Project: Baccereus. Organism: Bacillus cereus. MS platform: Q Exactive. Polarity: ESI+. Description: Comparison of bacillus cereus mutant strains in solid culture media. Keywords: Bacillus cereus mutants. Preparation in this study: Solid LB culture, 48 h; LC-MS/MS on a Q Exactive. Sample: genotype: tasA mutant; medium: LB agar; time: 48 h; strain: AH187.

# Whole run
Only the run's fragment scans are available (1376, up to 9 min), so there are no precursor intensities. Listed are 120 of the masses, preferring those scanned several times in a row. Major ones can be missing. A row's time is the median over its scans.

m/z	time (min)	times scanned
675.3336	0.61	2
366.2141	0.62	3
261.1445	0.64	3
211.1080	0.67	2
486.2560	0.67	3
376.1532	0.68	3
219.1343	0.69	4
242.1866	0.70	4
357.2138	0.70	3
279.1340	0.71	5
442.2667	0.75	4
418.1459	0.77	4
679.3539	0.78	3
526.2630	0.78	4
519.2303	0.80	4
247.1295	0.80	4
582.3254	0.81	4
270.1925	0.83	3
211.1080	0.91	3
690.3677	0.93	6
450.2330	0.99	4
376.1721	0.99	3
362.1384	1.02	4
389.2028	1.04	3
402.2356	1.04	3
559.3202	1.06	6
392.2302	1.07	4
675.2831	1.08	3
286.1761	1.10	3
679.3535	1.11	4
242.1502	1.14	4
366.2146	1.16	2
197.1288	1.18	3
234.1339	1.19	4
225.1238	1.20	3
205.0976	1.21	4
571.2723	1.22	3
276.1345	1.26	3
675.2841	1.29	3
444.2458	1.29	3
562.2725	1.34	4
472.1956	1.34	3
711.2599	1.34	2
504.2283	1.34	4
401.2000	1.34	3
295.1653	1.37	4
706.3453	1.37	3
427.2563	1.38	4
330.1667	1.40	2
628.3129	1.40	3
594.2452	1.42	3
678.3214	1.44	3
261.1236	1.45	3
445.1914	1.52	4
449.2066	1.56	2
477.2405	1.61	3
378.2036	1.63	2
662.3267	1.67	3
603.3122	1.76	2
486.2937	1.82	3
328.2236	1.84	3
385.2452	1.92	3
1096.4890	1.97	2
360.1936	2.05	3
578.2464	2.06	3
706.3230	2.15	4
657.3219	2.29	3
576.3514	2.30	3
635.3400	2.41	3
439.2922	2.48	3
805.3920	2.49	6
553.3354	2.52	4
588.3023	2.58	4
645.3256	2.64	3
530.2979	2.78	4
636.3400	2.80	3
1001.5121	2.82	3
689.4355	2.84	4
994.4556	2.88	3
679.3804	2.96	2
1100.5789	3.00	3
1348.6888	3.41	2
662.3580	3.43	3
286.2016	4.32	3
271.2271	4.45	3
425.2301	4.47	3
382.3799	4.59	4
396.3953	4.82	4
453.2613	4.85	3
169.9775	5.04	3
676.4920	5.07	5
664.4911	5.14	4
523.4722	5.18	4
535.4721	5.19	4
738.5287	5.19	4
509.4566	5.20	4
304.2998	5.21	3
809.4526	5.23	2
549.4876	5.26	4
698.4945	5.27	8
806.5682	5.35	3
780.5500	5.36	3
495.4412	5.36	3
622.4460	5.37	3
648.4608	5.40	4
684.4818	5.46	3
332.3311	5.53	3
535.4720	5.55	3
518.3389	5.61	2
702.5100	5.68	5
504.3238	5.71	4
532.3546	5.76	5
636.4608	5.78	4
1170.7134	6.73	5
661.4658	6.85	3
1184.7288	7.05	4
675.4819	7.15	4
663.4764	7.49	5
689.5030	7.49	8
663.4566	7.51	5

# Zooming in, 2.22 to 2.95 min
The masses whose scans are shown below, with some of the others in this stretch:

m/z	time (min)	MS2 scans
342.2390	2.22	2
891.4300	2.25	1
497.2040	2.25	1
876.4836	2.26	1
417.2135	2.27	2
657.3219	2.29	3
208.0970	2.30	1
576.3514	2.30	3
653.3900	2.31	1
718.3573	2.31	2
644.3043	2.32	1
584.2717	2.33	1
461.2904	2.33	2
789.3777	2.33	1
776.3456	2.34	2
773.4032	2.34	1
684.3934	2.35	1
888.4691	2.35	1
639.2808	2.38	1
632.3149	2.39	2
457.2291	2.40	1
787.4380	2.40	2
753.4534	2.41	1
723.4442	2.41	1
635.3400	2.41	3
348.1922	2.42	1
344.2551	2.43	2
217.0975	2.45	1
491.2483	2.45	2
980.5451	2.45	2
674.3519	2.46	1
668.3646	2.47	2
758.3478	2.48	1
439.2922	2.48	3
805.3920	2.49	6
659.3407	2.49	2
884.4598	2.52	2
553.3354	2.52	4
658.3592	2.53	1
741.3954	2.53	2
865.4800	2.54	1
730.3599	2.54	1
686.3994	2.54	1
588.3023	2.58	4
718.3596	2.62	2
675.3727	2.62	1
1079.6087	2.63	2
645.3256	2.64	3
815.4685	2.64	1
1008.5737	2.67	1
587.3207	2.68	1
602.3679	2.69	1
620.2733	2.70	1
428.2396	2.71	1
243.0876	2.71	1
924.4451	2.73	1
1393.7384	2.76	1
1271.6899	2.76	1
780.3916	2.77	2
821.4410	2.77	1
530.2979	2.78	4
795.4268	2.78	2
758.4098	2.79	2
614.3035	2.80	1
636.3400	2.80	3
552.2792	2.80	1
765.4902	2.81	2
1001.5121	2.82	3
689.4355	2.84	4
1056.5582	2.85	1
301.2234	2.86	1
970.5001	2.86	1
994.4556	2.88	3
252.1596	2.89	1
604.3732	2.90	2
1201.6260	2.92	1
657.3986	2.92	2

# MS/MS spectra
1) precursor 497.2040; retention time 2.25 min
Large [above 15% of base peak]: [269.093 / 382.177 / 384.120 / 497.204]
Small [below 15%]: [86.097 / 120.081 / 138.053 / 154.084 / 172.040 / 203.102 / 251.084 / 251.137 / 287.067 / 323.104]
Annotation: C20H34N4NaO7S+; most likely C20H34N4O7S as [M+Na]+. No structure assigned.
Peak assignments: 86.097 = C5H12N+; 120.081 = C8H10N+; 138.053 = C5H9NNaO2+; 154.084 = C6H13NNaO2+; 203.102 = C8H15N2O4+; 251.137 = C11H20N2NaO3+; 323.104 = C13H20N2NaO4S+; 382.177 = C16H29N3NaO4S+; 384.120 = C14H23N3NaO6S+; 497.204 = precursor
Candidates for C20H34N4O7S [M+Na]+, with the chance of each: CCC(C)C(NC(=O)C1CCCN1C(=O)C(CCSC)NC(=O)C(N)CC(=O)O)C(=O)O (in silico), p=0.08; CSCCC(NC(=O)C(N)CC(=O)O)C(=O)N1CCCC1C(=O)NC(CC(C)C)C(=O)O (in silico), p=0.06; other, p=0.86

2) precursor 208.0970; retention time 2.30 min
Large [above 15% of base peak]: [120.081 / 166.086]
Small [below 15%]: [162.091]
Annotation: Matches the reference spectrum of N-acetylphenylalanine. Formula C11H13NO3, ion [M+H]+, structure CC(=O)NC(Cc1ccccc1)C(=O)O.
Peak assignments: 120.081 = C8H10N+ phenylalanine immonium; 162.091 = C10H12NO+ (CH2O2 lost); 166.086 = C9H12NO2+ (C2H2O lost)

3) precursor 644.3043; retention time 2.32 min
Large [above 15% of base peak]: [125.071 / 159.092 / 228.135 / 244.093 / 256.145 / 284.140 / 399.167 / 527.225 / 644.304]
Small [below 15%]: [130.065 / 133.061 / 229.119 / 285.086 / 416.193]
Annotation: C30H42N7O9+; most likely C30H41N7O9 as [M+H]+. No structure assigned. Class: Polypeptides.
Peak assignments: 125.071 = C6H9N2O+; 130.065 = C9H8N+; 133.061 = C4H9N2O3+; 159.092 = C10H11N2+; 228.135 = C10H18N3O3+; 229.119 = C10H17N2O4+; 244.093 = C9H14N3O5+; 256.145 = C15H18N3O+; 284.140 = C16H18N3O2+; 285.086 = C13H11N5O3+•; 527.225 = C25H31N6O7+; 644.304 = precursor
Candidates for C30H41N7O9 [M+H]+, with the chance of each: CC(C)C(NC(=O)C(CCC(N)=O)NC(=O)C(CC(=O)O)NC(=O)C(Cc1c[nH]c2ccccc12)NC(=O)C1CCCN1)C(=O)O (in silico), p=0.20; other, p=0.80

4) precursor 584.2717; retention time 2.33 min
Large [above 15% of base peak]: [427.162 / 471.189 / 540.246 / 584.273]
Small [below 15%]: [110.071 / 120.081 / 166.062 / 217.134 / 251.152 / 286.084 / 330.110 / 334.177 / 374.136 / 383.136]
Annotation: C24H43N5NaO8S+; most likely C24H43N5O8S as [M+Na]+. No structure assigned.
Peak assignments: 110.071 = C5H8N3+; 120.081 = C8H10N+; 166.062 = C7H8N3O2+; 217.134 = C13H17N2O+; 251.152 = C15H20N2Na+; 330.110 = C11H21N3NaO5S+; 383.136 = C14H24N4NaO5S+; 427.162 = C16H28N4NaO6S+; 471.189 = C18H32N4NaO7S+; 540.246 = C22H39N5NaO7S+ (C2H4O lost); 584.273 = precursor

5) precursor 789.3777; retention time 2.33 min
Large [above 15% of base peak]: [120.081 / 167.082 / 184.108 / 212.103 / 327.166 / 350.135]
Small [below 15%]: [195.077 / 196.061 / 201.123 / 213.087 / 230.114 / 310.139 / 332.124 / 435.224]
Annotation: C36H53N8O12+; most likely C36H52N8O12 as [M+H]+. No structure assigned. Class: Polypeptides.
Peak assignments: 120.081 = C8H10N+; 167.082 = C8H11N2O2+; 184.108 = C8H14N3O2+; 195.077 = C9H11N2O3+; 196.061 = C9H10NO4+; 201.123 = C9H17N2O3+; 212.103 = C9H14N3O3+; 213.087 = C9H13N2O4+; 230.114 = C9H16N3O4+; 310.139 = C14H20N3O5+; 332.124 = C16H18N3O5+

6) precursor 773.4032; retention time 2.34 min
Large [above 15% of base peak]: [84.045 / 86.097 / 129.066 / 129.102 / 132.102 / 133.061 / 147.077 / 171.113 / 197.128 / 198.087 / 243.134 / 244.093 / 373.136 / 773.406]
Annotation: C33H57N8O13+; most likely C33H56N8O13 as [M+H]+. No structure assigned.
Peak assignments: 84.045 = C4H6NO+; 86.097 = C5H12N+; 129.066 = C5H9N2O2+; 129.102 = C6H13N2O+; 132.102 = C6H14NO2+; 133.061 = C4H9N2O3+; 147.077 = C5H11N2O3+; 171.113 = C8H15N2O2+; 197.128 = C10H17N2O2+; 198.087 = C8H12N3O3+; 243.134 = C11H19N2O4+; 244.093 = C9H14N3O5+; 773.406 = precursor

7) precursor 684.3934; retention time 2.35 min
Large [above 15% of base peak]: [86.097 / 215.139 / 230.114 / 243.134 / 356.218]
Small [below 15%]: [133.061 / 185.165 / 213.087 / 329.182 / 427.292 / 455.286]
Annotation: C31H54N7O10+; most likely C31H53N7O10 as [M+H]+. No structure assigned.
Peak assignments: 86.097 = C5H12N+; 133.061 = C4H9N2O3+; 185.165 = C10H21N2O+; 213.087 = C9H13N2O4+; 215.139 = C10H19N2O3+; 230.114 = C9H16N3O4+; 243.134 = C11H19N2O4+; 427.292 = C21H39N4O5+

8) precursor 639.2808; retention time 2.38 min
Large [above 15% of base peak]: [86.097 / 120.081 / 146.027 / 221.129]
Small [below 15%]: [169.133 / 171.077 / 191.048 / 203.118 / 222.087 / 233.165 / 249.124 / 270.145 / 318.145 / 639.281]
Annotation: C28H43N6O9S+; most likely C28H42N6O9S as [M+H]+. No structure assigned.
Peak assignments: 86.097 = C5H12N+; 120.081 = C8H10N+; 146.027 = C5H8NO2S+; 169.133 = C9H17N2O+; 171.077 = C7H11N2O3+; 191.048 = C6H11N2O3S+; 203.118 = C12H15N2O+; 221.129 = C12H17N2O2+; 222.087 = C10H12N3O3+; 233.165 = C14H21N2O+; 249.124 = C13H17N2O3+; 270.145 = C12H20N3O4+; 639.281 = precursor

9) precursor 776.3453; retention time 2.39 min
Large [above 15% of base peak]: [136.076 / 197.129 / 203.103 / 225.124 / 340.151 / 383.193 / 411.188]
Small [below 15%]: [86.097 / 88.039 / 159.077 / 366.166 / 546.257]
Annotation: C35H50N7O13+; most likely C35H49N7O13 as [M+H]+. No structure assigned.
Peak assignments: 86.097 = C5H12N+; 88.039 = C3H6NO2+; 136.076 = C8H10NO+; 159.077 = C6H11N2O3+; 197.129 = C10H17N2O2+; 203.103 = C8H15N2O4+; 225.124 = C11H17N2O3+; 340.151 = C15H22N3O6+
Candidates for C35H49N7O13 [M+H]+, with the chance of each: CC(C)CC(NC(=O)C1CCC(=O)N1)C(=O)NC(CC(=O)O)C(=O)NC(C)C(=O)NC(Cc1ccc(O)cc1)C(=O)N1CCCC1C(=O)NC(CO)C(=O)O (in silico), p=0.10; other, p=0.90

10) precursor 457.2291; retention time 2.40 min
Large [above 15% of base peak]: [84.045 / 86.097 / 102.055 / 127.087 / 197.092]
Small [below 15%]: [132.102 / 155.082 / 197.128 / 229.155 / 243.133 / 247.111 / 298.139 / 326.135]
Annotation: C20H33N4O8+; most likely C20H32N4O8 as [M+H]+. No structure assigned.
Peak assignments: 84.045 = C4H6NO+; 86.097 = C5H12N+; 102.055 = C4H8NO2+; 127.087 = C6H11N2O+; 132.102 = C6H14NO2+; 155.082 = C7H11N2O2+; 197.092 = C9H13N2O3+; 197.128 = C10H17N2O2+; 229.155 = C11H21N2O3+; 243.133 = C11H19N2O4+; 298.139 = C13H20N3O5+; 326.135 = C14H20N3O6+

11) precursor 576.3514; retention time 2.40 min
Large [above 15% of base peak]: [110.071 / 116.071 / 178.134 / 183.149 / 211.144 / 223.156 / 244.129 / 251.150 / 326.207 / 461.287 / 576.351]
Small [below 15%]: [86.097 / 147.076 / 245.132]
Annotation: C28H46N7O6+; most likely C28H45N7O6 as [M+H]+. No structure assigned.
Peak assignments: 86.097 = C5H12N+; 110.071 = C5H8N3+; 116.071 = C5H10NO2+; 147.076 = C5H11N2O3+; 178.134 = C10H16N3+; 183.149 = C10H19N2O+; 211.144 = C11H19N2O2+; 223.156 = C11H19N4O+; 244.129 = C10H18N3O4+; 245.132 = C19H17+; 251.150 = C12H19N4O2+; 326.207 = C16H28N3O4+; 461.287 = C23H37N6O4+; 576.351 = precursor

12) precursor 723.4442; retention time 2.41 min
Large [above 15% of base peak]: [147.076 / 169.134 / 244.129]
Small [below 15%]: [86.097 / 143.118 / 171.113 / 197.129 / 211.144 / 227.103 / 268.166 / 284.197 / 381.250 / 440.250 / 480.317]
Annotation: C34H59N8O9+; most likely C34H58N8O9 as [M+H]+. No structure assigned.
Peak assignments: 86.097 = C5H12N+; 143.118 = C7H15N2O+; 147.076 = C5H11N2O3+; 169.134 = C9H17N2O+; 171.113 = C8H15N2O2+; 197.129 = C10H17N2O2+; 211.144 = C11H19N2O2+; 227.103 = C10H15N2O4+; 244.129 = C10H18N3O4+; 268.166 = C13H22N3O3+; 284.197 = C14H26N3O3+; 440.250 = C20H34N5O6+

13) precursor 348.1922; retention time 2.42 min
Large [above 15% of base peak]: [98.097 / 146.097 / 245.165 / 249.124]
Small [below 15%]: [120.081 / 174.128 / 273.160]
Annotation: C18H26N3O4+; most likely C18H25N3O4 as [M+H]+. No structure assigned.
Peak assignments: 98.097 = C6H12N+; 120.081 = C8H10N+; 146.097 = C10H12N+; 174.128 = C12H16N+; 245.165 = C15H21N2O+; 249.124 = C13H17N2O3+ (C5H9NO lost); 273.160 = C16H21N2O2+ (C2H5NO2 lost)

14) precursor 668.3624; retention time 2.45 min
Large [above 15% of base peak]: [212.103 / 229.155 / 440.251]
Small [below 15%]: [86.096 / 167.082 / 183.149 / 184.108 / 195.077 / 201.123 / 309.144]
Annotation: C30H50N7O10+; most likely C30H49N7O10 as [M+H]+. No structure assigned.
Peak assignments: 86.096 = C5H12N+; 167.082 = C8H11N2O2+; 183.149 = C10H19N2O+; 184.108 = C8H14N3O2+; 195.077 = C9H11N2O3+; 201.123 = C9H17N2O3+; 212.103 = C9H14N3O3+; 229.155 = C11H21N2O3+; 309.144 = C15H21N2O5+

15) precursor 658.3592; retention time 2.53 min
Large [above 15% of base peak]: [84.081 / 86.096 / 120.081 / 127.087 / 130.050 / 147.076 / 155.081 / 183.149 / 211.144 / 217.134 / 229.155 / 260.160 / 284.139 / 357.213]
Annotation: C32H48N7O8+; most likely C32H47N7O8 as [M+H]+. No structure assigned.
Peak assignments: 84.081 = C5H10N+; 86.096 = C5H12N+; 120.081 = C8H10N+; 127.087 = C6H11N2O+; 130.050 = C5H8NO3+; 147.076 = C5H11N2O3+; 155.081 = C7H11N2O2+; 183.149 = C10H19N2O+; 211.144 = C11H19N2O2+; 217.134 = C13H17N2O+; 229.155 = C11H21N2O3+; 260.160 = C11H22N3O4+; 284.139 = C16H18N3O2+; 357.213 = C16H29N4O5+

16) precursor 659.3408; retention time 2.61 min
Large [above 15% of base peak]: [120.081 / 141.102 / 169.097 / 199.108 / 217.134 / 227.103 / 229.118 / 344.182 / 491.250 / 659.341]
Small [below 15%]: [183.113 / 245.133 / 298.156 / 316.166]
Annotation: C32H47N6O9+; most likely C32H46N6O9 as [M+H]+. No structure assigned.
Peak assignments: 120.081 = C8H10N+; 141.102 = C7H13N2O+; 169.097 = C8H13N2O2+; 183.113 = C9H15N2O2+; 199.108 = C9H15N2O3+; 217.134 = C13H17N2O+; 227.103 = C10H15N2O4+; 229.118 = C10H17N2O4+; 245.133 = C19H17+; 298.156 = C17H20N3O2+; 316.166 = C17H22N3O3+; 344.182 = C15H26N3O6+; 491.250 = C24H35N4O7+; 659.341 = precursor
Candidates for C32H46N6O9 [M+H]+, with the chance of each: CC(N)C(=O)N1CCCC1C(=O)NC(Cc1ccccc1)C(=O)N1CCCC1C(=O)NC(CCC(=O)O)C(=O)NC(C(=O)O)C(C)C (in silico), p=0.23; other, p=0.77

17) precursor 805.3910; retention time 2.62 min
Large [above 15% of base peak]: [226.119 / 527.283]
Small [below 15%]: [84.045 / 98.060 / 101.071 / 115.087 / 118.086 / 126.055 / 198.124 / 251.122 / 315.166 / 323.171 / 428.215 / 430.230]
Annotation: C37H57N8O10S+; most likely C37H56N8O10S as [M+H]+. No structure assigned.
Peak assignments: 84.045 = C4H6NO+; 98.060 = C5H8NO+; 101.071 = C4H9N2O+; 115.087 = C5H11N2O+; 118.086 = C5H12NO2+; 126.055 = C6H8NO2+; 198.124 = C9H16N3O2+; 226.119 = C10H16N3O3+
Candidates for C37H56N8O10S [M+H]+, with the chance of each: CSCCC(N)C(=O)NC(Cc1ccccc1)C(=O)N1CCCC1C(=O)N1CCCC1C(=O)NC(CCC(N)=O)C(=O)NC(CO)C(=O)NC(C(=O)O)C(C)C (in silico), p=0.19; other, p=0.81

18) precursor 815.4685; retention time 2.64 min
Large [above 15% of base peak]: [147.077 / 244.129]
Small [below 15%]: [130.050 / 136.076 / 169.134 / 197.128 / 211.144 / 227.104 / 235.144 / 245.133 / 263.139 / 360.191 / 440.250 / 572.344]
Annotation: C40H63N8O10+; most likely C40H62N8O10 as [M+H]+. No structure assigned.
Peak assignments: 130.050 = C5H8NO3+; 136.076 = C8H10NO+; 147.077 = C5H11N2O3+; 169.134 = C9H17N2O+; 197.128 = C10H17N2O2+; 211.144 = C11H19N2O2+; 235.144 = C13H19N2O2+; 244.129 = C10H18N3O4+; 263.139 = C14H19N2O3+; 360.191 = C19H26N3O4+

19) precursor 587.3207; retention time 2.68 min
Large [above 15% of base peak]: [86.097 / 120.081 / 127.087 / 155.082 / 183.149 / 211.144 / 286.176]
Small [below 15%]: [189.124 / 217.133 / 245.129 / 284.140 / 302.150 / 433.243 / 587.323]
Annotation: C29H43N6O7+; most likely C29H42N6O7 as [M+H]+. No structure assigned. Class: Polypeptides.
Peak assignments: 86.097 = C5H12N+; 120.081 = C8H10N+; 127.087 = C6H11N2O+; 155.082 = C7H11N2O2+; 183.149 = C10H19N2O+; 189.124 = C8H17N2O3+; 211.144 = C11H19N2O2+; 217.133 = C13H17N2O+; 245.129 = C14H17N2O2+; 284.140 = C16H18N3O2+; 286.176 = C13H24N3O4+; 302.150 = C16H20N3O3+; 587.323 = precursor
Candidates for C29H42N6O7 [M+H]+, with the chance of each: CC(C)CC(NC(=O)C1CCCN1C(=O)C(Cc1ccccc1)NC(=O)C1CCCN1C(=O)CN)C(=O)NCC(=O)O (in silico), p=0.13; CCC(C)C(NC(=O)C1CCCN1C(=O)C(Cc1ccccc1)NC(=O)C1CCCN1C(=O)CN)C(=O)NCC(=O)O (in silico), p=0.06; other, p=0.81

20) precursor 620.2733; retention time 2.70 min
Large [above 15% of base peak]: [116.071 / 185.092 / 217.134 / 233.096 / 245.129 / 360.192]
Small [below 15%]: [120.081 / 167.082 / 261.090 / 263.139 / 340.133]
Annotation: C29H42N5O8S+; most likely C29H41N5O8S as [M+H]+. No structure assigned.
Peak assignments: 116.071 = C5H10NO2+; 120.081 = C8H10N+; 167.082 = C8H11N2O2+; 185.092 = C8H13N2O3+; 217.134 = C13H17N2O+; 245.129 = C14H17N2O2+; 263.139 = C14H19N2O3+
Candidates for C29H41N5O8S [M+H]+, with the chance of each: CSCCC(NC(=O)C(N)CCC(=O)O)C(=O)N1CCCC1C(=O)NC(Cc1ccccc1)C(=O)N1CCCC1C(=O)O (in silico), p=0.23; other, p=0.77

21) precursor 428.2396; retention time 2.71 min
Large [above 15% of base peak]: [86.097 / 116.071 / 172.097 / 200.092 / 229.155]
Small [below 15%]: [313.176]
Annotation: C20H34N3O7+; most likely C20H33N3O7 as [M+H]+. No structure assigned. Class: Carboxylic acids and derivatives.
Peak assignments: 86.097 = C5H12N+; 116.071 = C5H10NO2+; 172.097 = C8H14NO3+; 200.092 = C9H14NO4+; 229.155 = C11H21N2O3+; 313.176 = C15H25N2O5+
Candidates for C20H33N3O7 [M+H]+, with the chance of each: CCC(C)C(NC(=O)C(NC(=O)CCC(=O)O)C(C)C)C(=O)N1CCCC1C(=O)O (in silico), p=0.13; CC(C)CC(NC(=O)C(NC(=O)CCC(=O)O)C(C)C)C(=O)N1CCCC1C(=O)O (in silico), p=0.10; other, p=0.77

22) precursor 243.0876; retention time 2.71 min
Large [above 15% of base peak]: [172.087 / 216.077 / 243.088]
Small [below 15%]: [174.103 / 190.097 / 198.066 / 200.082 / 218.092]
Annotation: Putatively lumichrome (C12H10N4O2, [M+H]+): Cc1cc2nc3nc(O)nc(O)c3nc2cc1C.
Peak assignments: 172.087 = C10H10N3+ (C2HNO2 lost); 198.066 = C11H8N3O+ (CH3NO lost); 200.082 = C11H10N3O+ (HNCO lost); 216.077 = C11H10N3O2+ (HCN lost); 243.088 = precursor

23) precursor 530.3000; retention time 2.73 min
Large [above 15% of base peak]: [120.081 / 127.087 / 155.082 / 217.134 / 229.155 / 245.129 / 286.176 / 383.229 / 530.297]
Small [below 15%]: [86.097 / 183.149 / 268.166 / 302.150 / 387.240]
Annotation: C27H40N5O6+; most likely C27H39N5O6 as [M+H]+. No structure assigned.
Peak assignments: 86.097 = C5H12N+; 120.081 = C8H10N+; 127.087 = C6H11N2O+; 155.082 = C7H11N2O2+; 183.149 = C10H19N2O+; 217.134 = C13H17N2O+; 229.155 = C11H21N2O3+; 245.129 = C14H17N2O2+; 268.166 = C13H22N3O3+; 286.176 = C13H24N3O4+; 302.150 = C16H20N3O3+; 383.229 = C18H31N4O5+; 387.240 = C21H31N4O3+; 530.297 = precursor

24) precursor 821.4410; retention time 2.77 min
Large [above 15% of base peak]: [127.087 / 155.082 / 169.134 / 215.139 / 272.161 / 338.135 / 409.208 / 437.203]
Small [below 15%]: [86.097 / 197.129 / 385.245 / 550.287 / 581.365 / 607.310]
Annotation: C38H61N8O12+; most likely C38H60N8O12 as [M+H]+. No structure assigned.
Peak assignments: 86.097 = C5H12N+; 127.087 = C6H11N2O+; 155.082 = C7H11N2O2+; 169.134 = C9H17N2O+; 197.129 = C10H17N2O2+; 215.139 = C10H19N2O3+; 272.161 = C12H22N3O4+; 338.135 = C15H20N3O6+; 607.310 = C28H43N6O9+
Candidates for C38H60N8O12 [M+H]+, with the chance of each: CC(C)CC(NC(=O)C(NC(=O)C1CCCN1C(=O)C(CCC(=O)O)NC(=O)C1CCC(=O)N1)C(C)C)C(=O)NCC(=O)N1CCCC1C(=O)NC(C(=O)O)C(C)C (in silico), p=0.20; other, p=0.80

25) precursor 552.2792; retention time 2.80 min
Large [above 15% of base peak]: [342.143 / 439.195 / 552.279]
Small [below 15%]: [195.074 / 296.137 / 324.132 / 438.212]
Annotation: Appears at about the same time as scan 23, and together they fit one molecule, C27H39N5O6, as [M+H]+ there and [M+Na]+ here. Tentatively CC(C)CC(NC(=O)C1CCCN1C(=O)C(Cc1ccccc1)NC(=O)C1CCCN1C(=O)CN)C(=O)O or a related isomer (C27H39N5O6, [M+Na]+). Class: Polypeptides.
Peak assignments: 195.074 = C7H12N2NaO3+; 296.137 = C15H19N3NaO2+; 324.132 = C16H19N3NaO3+; 342.143 = C16H21N3NaO4+; 438.212 = C21H29N5NaO4+; 439.195 = C21H28N4NaO5+; 552.279 = precursor

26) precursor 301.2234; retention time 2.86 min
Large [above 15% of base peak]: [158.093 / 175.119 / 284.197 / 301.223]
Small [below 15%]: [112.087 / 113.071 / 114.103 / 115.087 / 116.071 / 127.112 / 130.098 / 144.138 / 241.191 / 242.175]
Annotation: C14H29N4O3+; most likely C14H28N4O3 as [M+H]+. No structure assigned.
Peak assignments: 112.087 = C5H10N3+; 113.071 = C5H9N2O+; 114.103 = C5H12N3+; 115.087 = C5H11N2O+; 116.071 = C5H10NO2+; 127.112 = C8H15O+; 130.098 = C5H12N3O+; 144.138 = C8H18NO+; 158.093 = C6H12N3O2+; 175.119 = C6H15N4O2+; 241.191 = C13H25N2O2+ (CH4N2O lost); 242.175 = C13H24NO3+ (CH5N3 lost); 284.197 = C14H26N3O3+ (NH3 lost); 301.223 = precursor

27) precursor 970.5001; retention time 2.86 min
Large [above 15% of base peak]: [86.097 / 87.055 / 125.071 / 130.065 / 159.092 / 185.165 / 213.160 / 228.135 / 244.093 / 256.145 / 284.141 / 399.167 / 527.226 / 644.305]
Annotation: C45H68N11O13+; most likely C45H67N11O13 as [M+H]+. No structure assigned. Class: Polypeptides.
Peak assignments: 86.097 = C5H12N+; 87.055 = C3H7N2O+; 125.071 = C6H9N2O+; 130.065 = C9H8N+; 159.092 = C10H11N2+; 185.165 = C10H21N2O+; 213.160 = C11H21N2O2+; 228.135 = C10H18N3O3+; 244.093 = C9H14N3O5+; 256.145 = C15H18N3O+

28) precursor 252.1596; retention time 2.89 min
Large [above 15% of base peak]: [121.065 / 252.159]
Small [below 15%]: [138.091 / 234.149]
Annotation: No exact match. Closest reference: 3-hydroxypentanoyl tyramine, CCC(O)CC(=O)NCCc1ccc(O)cc1 ([M+H]+ 238.1438), shifted by +14.0157 (+CH2). Ion C14H22NO3+, neutral C14H21NO3. Probably one more CH2 (methylated form or homolog); the site is not known.
Peak assignments: 121.065 = C8H9O+; 138.091 = C8H12NO+; 234.149 = C14H20NO2+ (H2O lost); 252.159 = precursor

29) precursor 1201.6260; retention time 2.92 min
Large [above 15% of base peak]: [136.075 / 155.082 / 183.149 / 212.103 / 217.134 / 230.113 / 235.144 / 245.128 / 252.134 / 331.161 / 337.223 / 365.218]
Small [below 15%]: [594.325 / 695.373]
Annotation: C59H85N12O15+; most likely C59H84N12O15 as [M+H]+. No structure assigned.
Peak assignments: 136.075 = C8H10NO+; 155.082 = C7H11N2O2+; 183.149 = C10H19N2O+; 212.103 = C9H14N3O3+; 217.134 = C13H17N2O+; 230.113 = C9H16N3O4+; 235.144 = C13H19N2O2+; 245.128 = C14H17N2O2+; 252.134 = C12H18N3O3+

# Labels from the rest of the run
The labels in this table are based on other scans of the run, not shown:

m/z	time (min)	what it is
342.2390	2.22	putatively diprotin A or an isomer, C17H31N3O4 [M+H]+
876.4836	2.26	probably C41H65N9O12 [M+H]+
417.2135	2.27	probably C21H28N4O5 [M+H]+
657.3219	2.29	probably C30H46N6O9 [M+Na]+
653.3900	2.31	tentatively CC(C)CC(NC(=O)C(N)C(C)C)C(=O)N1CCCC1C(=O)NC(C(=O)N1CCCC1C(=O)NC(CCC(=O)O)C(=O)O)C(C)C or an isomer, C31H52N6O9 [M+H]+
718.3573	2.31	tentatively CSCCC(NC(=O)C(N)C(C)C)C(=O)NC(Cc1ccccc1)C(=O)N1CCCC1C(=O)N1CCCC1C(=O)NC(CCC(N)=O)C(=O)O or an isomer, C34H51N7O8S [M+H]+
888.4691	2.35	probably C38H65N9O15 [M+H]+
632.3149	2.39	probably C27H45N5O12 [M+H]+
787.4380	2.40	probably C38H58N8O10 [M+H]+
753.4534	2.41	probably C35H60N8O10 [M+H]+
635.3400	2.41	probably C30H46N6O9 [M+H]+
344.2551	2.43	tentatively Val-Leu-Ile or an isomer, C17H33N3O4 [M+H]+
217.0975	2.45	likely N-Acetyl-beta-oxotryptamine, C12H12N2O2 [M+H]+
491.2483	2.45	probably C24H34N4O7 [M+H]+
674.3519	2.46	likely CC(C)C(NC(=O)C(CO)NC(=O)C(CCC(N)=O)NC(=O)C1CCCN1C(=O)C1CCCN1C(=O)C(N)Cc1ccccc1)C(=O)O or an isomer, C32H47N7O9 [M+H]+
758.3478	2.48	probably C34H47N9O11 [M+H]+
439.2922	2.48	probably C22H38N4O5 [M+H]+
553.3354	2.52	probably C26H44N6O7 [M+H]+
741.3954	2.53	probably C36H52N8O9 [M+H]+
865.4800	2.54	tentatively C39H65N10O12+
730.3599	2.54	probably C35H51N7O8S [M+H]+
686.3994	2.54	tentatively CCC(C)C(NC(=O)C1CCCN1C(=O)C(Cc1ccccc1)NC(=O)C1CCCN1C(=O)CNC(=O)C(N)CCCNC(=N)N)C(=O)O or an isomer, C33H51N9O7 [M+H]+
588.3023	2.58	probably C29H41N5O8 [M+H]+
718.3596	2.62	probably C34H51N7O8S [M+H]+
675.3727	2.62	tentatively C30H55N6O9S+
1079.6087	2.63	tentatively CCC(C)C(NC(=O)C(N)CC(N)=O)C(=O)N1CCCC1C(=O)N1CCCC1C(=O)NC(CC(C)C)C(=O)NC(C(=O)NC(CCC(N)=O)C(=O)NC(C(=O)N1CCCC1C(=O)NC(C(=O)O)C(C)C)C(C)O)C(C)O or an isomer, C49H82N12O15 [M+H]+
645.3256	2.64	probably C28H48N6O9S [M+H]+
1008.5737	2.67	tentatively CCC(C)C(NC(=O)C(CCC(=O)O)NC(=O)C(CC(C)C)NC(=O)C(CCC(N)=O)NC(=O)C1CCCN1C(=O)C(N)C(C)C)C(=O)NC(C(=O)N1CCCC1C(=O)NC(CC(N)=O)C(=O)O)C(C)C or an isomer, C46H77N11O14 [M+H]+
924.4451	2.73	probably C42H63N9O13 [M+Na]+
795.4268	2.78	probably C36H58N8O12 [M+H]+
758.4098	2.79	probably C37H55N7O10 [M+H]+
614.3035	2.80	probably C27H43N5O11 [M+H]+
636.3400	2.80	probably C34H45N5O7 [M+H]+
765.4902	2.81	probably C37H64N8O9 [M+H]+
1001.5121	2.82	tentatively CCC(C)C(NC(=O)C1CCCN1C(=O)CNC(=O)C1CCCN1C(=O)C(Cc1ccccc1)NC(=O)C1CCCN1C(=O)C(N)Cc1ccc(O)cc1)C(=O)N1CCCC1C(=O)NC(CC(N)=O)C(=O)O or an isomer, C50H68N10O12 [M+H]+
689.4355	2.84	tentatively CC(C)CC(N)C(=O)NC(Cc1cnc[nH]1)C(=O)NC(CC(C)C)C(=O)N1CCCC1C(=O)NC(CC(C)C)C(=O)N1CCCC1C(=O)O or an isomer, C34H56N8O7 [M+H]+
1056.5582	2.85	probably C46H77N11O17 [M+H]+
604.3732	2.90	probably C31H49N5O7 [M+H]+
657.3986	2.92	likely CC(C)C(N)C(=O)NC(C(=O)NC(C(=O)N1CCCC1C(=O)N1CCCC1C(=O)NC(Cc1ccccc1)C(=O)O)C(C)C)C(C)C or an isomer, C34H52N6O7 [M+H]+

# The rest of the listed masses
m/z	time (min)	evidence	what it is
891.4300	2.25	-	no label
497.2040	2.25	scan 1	probably C20H34N4O7S [M+Na]+
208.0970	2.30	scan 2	putatively N-acetylphenylalanine, C11H13NO3 [M+H]+
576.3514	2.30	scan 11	probably C28H45N7O6 [M+H]+
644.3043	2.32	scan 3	probably C30H41N7O9 [M+H]+
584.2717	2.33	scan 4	probably C24H43N5O8S [M+Na]+
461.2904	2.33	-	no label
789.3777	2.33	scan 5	probably C36H52N8O12 [M+H]+
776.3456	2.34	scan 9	probably C35H49N7O13 [M+H]+
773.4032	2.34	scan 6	probably C33H56N8O13 [M+H]+
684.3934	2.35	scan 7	probably C31H53N7O10 [M+H]+
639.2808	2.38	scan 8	probably C28H42N6O9S [M+H]+
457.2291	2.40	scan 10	probably C20H32N4O8 [M+H]+
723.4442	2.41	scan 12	probably C34H58N8O9 [M+H]+
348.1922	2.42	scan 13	probably C18H25N3O4 [M+H]+
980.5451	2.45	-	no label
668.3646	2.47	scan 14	probably C30H49N7O10 [M+H]+
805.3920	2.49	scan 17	probably C37H56N8O10S [M+H]+
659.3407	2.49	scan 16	probably C32H46N6O9 [M+H]+
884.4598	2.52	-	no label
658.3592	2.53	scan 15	probably C32H47N7O8 [M+H]+
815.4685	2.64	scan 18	probably C40H62N8O10 [M+H]+
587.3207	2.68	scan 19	probably C29H42N6O7 [M+H]+
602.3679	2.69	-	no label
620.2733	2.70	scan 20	probably C29H41N5O8S [M+H]+
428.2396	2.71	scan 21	probably C20H33N3O7 [M+H]+
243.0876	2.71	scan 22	putatively lumichrome, C12H10N4O2 [M+H]+
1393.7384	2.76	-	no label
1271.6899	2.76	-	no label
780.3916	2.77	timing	probably [M+Na]+ of the molecule that gives 758.4098 (C37H55N7O10)
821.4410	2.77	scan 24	probably C38H60N8O12 [M+H]+
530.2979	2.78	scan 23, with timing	probably [M+H]+ of the molecule that gives 552.2792 (C27H39N5O6)
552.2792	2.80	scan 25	tentatively CC(C)CC(NC(=O)C1CCCN1C(=O)C(Cc1ccccc1)NC(=O)C1CCCN1C(=O)CN)C(=O)O or an isomer, C27H39N5O6 [M+Na]+
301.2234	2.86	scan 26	probably C14H28N4O3 [M+H]+
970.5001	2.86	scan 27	probably C45H67N11O13 [M+H]+
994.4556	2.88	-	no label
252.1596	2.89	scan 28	probably C14H21NO3 [M+H]+
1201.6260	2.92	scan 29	probably C59H84N12O15 [M+H]+

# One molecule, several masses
- At 2.79 min, 2 masses probably come from one molecule, C37H55N7O10: 758.4098 [M+H]+ and 780.3916 [M+Na]+.
- At 2.80 min, 2 masses probably come from one molecule, tentatively CC(C)CC(NC(=O)C1CCCN1C(=O)C(Cc1ccccc1)NC(=O)C1CCCN1C(=O)CN)C(=O)O or an isomer (C27H39N5O6): 552.2792 [M+Na]+ and 530.2979 [M+H]+.